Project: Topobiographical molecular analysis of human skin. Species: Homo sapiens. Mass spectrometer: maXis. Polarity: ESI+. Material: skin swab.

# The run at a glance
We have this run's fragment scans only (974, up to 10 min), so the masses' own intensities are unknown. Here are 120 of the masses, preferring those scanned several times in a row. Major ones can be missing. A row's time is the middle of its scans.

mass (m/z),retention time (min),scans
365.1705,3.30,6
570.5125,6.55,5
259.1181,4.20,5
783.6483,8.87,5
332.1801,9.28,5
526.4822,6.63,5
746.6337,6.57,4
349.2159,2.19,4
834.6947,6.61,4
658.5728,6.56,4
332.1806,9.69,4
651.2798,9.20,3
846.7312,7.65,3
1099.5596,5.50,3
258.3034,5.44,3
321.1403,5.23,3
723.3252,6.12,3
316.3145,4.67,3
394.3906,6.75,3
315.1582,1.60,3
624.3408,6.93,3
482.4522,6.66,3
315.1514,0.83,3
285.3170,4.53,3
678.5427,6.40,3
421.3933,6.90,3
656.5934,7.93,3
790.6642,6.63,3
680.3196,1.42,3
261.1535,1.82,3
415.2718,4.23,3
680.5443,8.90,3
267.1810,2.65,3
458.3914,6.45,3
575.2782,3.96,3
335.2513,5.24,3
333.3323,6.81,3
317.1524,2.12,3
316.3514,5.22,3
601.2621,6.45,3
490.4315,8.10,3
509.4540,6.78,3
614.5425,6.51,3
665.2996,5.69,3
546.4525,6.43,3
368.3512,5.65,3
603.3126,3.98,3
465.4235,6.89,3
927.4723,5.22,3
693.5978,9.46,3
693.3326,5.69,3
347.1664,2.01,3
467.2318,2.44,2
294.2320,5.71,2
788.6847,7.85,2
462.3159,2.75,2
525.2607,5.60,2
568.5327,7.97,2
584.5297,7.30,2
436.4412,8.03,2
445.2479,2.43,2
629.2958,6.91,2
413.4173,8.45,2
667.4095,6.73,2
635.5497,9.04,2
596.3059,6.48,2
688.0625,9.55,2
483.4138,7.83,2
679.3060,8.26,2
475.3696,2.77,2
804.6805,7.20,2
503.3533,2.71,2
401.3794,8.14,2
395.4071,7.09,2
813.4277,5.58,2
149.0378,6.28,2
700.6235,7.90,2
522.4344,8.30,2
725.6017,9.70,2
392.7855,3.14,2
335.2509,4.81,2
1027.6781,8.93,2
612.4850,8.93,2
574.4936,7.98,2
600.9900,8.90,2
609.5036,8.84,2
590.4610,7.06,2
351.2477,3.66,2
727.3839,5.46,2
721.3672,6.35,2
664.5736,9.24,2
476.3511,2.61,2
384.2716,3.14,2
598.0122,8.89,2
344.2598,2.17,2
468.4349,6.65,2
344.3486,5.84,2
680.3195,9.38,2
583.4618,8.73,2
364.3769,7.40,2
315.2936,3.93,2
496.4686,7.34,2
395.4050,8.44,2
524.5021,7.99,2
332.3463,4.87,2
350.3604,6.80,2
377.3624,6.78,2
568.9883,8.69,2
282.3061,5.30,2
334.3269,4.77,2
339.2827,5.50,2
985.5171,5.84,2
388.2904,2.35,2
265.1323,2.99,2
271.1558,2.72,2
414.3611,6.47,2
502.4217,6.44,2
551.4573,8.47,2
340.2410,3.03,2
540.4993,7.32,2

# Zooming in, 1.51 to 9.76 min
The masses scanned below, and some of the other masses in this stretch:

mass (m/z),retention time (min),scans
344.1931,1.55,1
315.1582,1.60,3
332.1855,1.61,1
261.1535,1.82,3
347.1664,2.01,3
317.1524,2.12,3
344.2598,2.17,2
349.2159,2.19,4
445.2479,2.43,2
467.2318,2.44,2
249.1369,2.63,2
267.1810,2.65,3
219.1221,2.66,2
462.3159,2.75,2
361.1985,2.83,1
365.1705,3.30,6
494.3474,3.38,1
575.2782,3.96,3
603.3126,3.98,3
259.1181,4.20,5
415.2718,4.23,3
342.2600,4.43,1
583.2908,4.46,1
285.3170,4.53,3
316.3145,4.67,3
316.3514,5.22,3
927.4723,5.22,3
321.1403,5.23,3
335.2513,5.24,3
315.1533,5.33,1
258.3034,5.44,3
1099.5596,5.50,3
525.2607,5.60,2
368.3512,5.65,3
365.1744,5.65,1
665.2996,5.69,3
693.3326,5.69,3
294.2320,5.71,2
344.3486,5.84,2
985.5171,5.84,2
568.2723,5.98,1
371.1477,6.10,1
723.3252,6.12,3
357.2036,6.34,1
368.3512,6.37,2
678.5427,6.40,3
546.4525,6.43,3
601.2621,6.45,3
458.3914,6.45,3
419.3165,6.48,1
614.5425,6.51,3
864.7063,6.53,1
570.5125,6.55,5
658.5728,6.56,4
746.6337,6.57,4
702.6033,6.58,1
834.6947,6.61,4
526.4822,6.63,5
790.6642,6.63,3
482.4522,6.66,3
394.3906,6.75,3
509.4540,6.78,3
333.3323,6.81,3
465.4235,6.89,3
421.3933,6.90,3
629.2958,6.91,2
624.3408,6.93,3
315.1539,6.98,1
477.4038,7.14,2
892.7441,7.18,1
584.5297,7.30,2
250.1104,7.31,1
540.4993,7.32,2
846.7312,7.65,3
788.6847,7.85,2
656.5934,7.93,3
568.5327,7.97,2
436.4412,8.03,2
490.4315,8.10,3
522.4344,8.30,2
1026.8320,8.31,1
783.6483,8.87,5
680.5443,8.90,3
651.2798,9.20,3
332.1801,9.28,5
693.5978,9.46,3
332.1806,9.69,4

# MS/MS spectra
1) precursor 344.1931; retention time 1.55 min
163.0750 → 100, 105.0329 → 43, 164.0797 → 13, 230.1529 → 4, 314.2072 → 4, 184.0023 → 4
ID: Ion formula probably C21H27O4+. What was isolated is the M+1 isotope of that ion. Estimated probability 0.75.

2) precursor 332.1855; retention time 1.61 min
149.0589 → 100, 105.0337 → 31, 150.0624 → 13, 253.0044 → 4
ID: Ion formula probably C19H26NO4+. A better scan would help confirm this. Estimated probability 0.70.

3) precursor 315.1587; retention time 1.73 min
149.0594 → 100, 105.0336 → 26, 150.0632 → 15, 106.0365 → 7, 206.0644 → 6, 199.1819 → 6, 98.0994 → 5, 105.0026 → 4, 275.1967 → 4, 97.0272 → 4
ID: Ion formula probably C19H23O4+. Another ion of the same compound would help confirm this. Estimated probability 0.63.

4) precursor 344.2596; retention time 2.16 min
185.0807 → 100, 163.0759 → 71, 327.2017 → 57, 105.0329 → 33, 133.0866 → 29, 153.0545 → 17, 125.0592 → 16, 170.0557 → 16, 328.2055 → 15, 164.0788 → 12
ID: Ion formula probably C22H34NO2+. A better scan would help confirm this. Estimated probability 0.76.

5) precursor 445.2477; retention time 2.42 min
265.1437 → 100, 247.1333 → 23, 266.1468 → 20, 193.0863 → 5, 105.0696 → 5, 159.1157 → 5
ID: Assigned ions: 265.1437 C15H21O4+, 193.0863 C11H13O3+, 105.0696 C8H9+. Ion formula probably C22H37O9+. Estimated probability 0.65.

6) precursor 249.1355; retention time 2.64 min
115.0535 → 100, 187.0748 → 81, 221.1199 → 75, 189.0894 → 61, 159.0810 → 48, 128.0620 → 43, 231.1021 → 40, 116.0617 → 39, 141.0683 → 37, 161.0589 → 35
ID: Ion formula probably C11H21O6+. A better scan would help confirm this.

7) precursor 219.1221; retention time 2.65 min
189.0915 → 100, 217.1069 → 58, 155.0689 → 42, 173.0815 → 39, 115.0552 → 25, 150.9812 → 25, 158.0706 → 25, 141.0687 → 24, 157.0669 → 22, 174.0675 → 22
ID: Ion formula C10H19O5+; adduct and structure open. A better scan would help confirm this. Some main peaks are unassigned, so the spectrum may be mixed.

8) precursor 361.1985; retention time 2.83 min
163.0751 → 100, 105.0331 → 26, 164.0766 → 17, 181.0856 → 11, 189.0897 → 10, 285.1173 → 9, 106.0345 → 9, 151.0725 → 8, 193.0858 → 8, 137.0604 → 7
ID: Ion formula probably C21H29O5+. A better scan would help confirm this. Estimated probability 0.76.

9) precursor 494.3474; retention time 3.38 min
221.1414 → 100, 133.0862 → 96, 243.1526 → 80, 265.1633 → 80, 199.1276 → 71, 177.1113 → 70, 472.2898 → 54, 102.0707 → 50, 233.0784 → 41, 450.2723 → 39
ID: Assigned ions: 265.1633 C12H25O6+, 233.0784 C13H13O4+. Ion formula probably C28H48NO6+.

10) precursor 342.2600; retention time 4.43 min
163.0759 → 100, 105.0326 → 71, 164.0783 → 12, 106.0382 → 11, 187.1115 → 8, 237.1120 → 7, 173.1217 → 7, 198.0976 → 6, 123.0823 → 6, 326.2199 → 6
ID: Ion formula probably C19H36NO4+. A better scan would help confirm this. Estimated probability 0.77.

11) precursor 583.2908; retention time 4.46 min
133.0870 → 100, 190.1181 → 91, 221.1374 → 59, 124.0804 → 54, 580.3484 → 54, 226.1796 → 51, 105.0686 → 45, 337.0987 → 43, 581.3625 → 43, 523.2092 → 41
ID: Fragment formulas: 337.0987 C22H13N2O2+, 226.1796 C13H24NO2+, 190.1181 C7H16N3O3+, 105.0686 C8H9+. Ion formula probably C34H39N4O5+. Estimated probability 0.55.
Candidates for C34H38N4O5 [M+H]+, with the chance of each:
- Avenciguat, CCOc1c(C(=O)O)cnn1-c1cccc(-c2cccc(C)c2OCc2ccc3c(c2C)CCN(C2CCOCC2)C3)n1 (0.24)
- none of these (0.76)

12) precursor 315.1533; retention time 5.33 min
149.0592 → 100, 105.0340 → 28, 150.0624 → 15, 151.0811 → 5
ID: Assigned ions: 149.0592 C9H9O2+, 105.0340 C7H5O+. Ion formula probably C17H24NaO4+. Estimated probability 0.54.
Candidates for C17H24O4 [M+Na]+, with the chance of each:
- 2-octanoyloxyethyl benzoate, CCCCCCCC(=O)OCCOC(=O)c1ccccc1 (0.19)
- 2-(2-ethylhexanoyloxy)ethyl benzoate, CCCCC(CC)C(=O)OCCOC(=O)c1ccccc1 (0.05)
- none of these (0.76)

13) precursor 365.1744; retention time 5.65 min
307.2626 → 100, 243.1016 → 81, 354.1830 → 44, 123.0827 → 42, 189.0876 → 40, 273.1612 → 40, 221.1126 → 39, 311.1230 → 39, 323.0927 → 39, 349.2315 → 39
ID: Ion formula probably C21H26NaO4+. Another ion of the same compound would help confirm this.

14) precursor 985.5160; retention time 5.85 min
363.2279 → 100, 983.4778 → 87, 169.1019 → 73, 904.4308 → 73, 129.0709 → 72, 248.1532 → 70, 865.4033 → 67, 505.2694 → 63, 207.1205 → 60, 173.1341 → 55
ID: Ion formula probably C51H78NaO17+. Another ion of the same compound would help confirm this. Estimated probability 0.73.

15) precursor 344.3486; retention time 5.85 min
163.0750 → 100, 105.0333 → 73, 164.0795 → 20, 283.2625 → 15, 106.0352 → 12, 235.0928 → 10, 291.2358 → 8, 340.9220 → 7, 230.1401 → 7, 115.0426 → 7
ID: Ion formula probably C21H46NO2+. A better scan would help confirm this.

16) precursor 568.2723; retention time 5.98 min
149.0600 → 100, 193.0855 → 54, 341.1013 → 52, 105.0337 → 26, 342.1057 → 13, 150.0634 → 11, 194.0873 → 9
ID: Peaks explained: 193.0855 C11H13O3+, 149.0600 C9H9O2+, 105.0337 C7H5O+. Ion formula probably C28H42NO11+. Estimated probability 0.56.

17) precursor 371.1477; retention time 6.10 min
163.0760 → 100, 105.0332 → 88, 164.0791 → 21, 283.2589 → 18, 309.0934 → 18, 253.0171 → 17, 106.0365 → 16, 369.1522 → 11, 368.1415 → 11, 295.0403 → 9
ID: Ion formula probably C21H23O6+. A better scan would help confirm this. Estimated probability 0.83.

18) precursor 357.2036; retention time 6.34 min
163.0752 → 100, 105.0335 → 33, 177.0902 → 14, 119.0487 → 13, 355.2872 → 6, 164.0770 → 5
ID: Ion formula probably C22H29O4+. A better scan would help confirm this. Estimated probability 0.83.

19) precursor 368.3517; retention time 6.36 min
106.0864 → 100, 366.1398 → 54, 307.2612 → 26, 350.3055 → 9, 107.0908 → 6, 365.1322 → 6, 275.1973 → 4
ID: Ion formula probably C23H46NO2+. Another ion of the same compound would help confirm this. Estimated probability 0.58.

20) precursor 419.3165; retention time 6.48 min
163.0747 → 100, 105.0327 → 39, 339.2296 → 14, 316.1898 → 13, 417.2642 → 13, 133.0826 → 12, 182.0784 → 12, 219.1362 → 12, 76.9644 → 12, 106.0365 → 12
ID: Fragments: 339.2296 C23H31O2+, 163.0747 C10H11O2+, 105.0327 C7H5O+. Ion formula probably C26H43O4+. Estimated probability 0.58.

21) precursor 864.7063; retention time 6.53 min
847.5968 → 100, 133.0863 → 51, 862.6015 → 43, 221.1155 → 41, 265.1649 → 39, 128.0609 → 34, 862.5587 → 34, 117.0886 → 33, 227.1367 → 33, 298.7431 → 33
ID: Ion formula probably C55H94NO6+.

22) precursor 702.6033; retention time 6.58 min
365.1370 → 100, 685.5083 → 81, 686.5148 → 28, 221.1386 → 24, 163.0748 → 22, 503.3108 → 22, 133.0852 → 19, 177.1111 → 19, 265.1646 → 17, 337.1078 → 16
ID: Ion formula probably C44H80NO5+.

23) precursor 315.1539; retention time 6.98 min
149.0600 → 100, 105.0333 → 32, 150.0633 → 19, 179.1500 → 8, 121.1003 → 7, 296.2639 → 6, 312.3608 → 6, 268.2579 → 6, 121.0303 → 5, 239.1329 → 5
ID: Assigned product ions: 149.0600 C9H9O2+, 121.1003 C9H13+, 105.0333 C7H5O+. Ion formula probably C17H24NaO4+. Estimated probability 0.54.
Candidates for C17H24O4 [M+Na]+, with the chance of each:
- 2-octanoyloxyethyl benzoate, CCCCCCCC(=O)OCCOC(=O)c1ccccc1 (0.19)
- 2-(2-ethylhexanoyloxy)ethyl benzoate, CCCCC(CC)C(=O)OCCOC(=O)c1ccccc1 (0.05)
- none of these (0.76)

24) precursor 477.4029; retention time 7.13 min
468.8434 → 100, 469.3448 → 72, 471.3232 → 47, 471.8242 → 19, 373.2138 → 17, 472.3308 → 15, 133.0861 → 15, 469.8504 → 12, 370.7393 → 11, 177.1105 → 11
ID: Ion formula probably C27H54N2NaO3+. Another ion of the same compound would help confirm this. Some main peaks are unassigned, so the spectrum may be mixed.

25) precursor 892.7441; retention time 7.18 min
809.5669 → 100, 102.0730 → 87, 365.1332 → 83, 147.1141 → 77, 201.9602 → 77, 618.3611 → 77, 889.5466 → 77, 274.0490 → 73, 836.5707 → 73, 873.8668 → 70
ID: Ion formula probably C57H98NO6+.

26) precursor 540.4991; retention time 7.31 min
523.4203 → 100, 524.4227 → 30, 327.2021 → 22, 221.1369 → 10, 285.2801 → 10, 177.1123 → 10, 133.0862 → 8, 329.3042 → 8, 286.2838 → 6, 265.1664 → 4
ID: Assigned product ions: 329.3042 C20H41O3+, 285.2801 C18H37O2+. Ion formula probably C33H66NO4+. Some main peaks are unassigned, so the spectrum may be mixed.

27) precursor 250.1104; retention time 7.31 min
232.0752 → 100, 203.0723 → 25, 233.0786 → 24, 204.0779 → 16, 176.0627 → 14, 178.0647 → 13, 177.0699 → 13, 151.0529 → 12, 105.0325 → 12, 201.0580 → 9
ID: Probably not a sample metabolite as such: calcium adduct ion, CaC12H20NO2+. Estimated probability 0.71.

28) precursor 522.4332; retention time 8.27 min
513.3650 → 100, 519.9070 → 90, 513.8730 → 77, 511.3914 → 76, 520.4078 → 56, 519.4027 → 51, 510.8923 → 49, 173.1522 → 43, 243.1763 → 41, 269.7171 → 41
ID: Ion formula probably C28H60NO7+. A better scan would help confirm this.

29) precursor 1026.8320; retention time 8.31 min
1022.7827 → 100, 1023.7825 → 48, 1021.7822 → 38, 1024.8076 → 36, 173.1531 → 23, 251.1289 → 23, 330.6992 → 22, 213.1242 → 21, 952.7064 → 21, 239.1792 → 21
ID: Ion formula probably C56H116NO14+. Another ion of the same compound would help confirm this.

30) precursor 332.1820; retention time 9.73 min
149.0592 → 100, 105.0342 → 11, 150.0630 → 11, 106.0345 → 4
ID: Ion formula probably C19H26NO4+. A better scan would help confirm this. Estimated probability 0.66.

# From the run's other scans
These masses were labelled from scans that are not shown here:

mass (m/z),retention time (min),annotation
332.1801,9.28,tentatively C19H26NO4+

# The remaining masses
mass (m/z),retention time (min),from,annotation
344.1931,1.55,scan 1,perhaps an isotope peak of C21H27O4+
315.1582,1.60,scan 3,tentatively C19H23O4+
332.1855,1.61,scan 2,tentatively C19H26NO4+
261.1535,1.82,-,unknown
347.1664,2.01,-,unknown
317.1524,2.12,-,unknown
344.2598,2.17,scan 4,tentatively C22H34NO2+
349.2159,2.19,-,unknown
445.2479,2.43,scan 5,tentatively C22H37O9+
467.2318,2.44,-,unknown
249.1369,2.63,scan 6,tentatively C11H21O6+
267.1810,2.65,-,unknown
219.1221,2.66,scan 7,probably C10H19O5+ (the spectrum may be mixed)
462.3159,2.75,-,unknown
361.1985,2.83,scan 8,tentatively C21H29O5+
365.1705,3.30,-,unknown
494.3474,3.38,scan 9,"tentatively C28H48NO6+, in a PEG-type series, so probably a contaminant"
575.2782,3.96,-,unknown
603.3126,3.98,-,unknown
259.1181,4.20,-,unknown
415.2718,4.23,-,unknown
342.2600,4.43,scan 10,tentatively C19H36NO4+
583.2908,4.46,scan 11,tentatively C34H39N4O5+
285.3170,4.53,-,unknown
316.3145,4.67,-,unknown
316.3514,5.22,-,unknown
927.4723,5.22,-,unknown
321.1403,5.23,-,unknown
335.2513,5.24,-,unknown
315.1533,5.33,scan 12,tentatively C17H24NaO4+
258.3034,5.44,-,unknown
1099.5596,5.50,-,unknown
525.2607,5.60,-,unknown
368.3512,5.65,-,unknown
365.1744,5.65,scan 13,tentatively C21H26NaO4+
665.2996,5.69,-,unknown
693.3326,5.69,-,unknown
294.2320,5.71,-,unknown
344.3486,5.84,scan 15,tentatively C21H46NO2+
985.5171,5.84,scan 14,tentatively C51H78NaO17+
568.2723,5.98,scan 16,tentatively C28H42NO11+
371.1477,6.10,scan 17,tentatively C21H23O6+
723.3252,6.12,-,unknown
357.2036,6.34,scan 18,tentatively C22H29O4+
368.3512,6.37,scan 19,tentatively C23H46NO2+
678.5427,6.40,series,"probably a PEG-type polymer or detergent, in a series with steps of C2H4O"
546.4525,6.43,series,"probably a PEG-type polymer or detergent, in a series with steps of C2H4O"
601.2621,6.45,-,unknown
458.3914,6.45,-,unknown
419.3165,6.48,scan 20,tentatively C26H43O4+
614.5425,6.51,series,"probably a PEG-type polymer or detergent, in a series with steps of C2H4O"
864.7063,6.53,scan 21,tentatively C55H94NO6+
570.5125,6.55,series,"probably a PEG-type polymer or detergent, in a series with steps of C2H4O"
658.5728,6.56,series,"probably a PEG-type polymer or detergent, in a series with steps of C2H4O"
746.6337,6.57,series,"probably a PEG-type polymer or detergent, in a series with steps of C2H4O"
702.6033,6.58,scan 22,"tentatively C44H80NO5+, in a PEG-type series, so probably a contaminant"
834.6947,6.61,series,"probably a PEG-type polymer or detergent, in a series with steps of C2H4O"
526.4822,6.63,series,"probably a PEG-type polymer or detergent, in a series with steps of C2H4O"
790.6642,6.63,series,"probably a PEG-type polymer or detergent, in a series with steps of C2H4O"
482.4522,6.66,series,"probably a PEG-type polymer or detergent, in a series with steps of C2H4O"
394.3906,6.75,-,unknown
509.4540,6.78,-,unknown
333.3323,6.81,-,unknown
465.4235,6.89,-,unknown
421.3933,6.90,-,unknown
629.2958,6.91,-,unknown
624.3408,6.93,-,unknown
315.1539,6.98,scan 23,tentatively C17H24NaO4+
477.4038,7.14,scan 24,tentatively C27H54N2NaO3+ (the spectrum may be mixed)
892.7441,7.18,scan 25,tentatively C57H98NO6+
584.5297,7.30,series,"probably a PEG-type polymer or detergent, in a series with steps of C2H4O"
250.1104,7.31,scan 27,probably a calcium adduct ion
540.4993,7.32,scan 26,"tentatively C33H66NO4+ (the spectrum may be mixed), in a PEG-type series, so probably a contaminant"
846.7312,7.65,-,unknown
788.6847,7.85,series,"probably a PEG-type polymer or detergent, in a series with steps of C2H4O"
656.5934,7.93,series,"probably a PEG-type polymer or detergent, in a series with steps of C2H4O"
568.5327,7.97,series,"probably a PEG-type polymer or detergent, in a series with steps of C2H4O"
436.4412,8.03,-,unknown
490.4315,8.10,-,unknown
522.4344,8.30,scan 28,tentatively C28H60NO7+
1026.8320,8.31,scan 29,tentatively C56H116NO14+
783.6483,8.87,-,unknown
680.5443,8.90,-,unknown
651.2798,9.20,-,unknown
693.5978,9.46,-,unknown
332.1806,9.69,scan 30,tentatively C19H26NO4+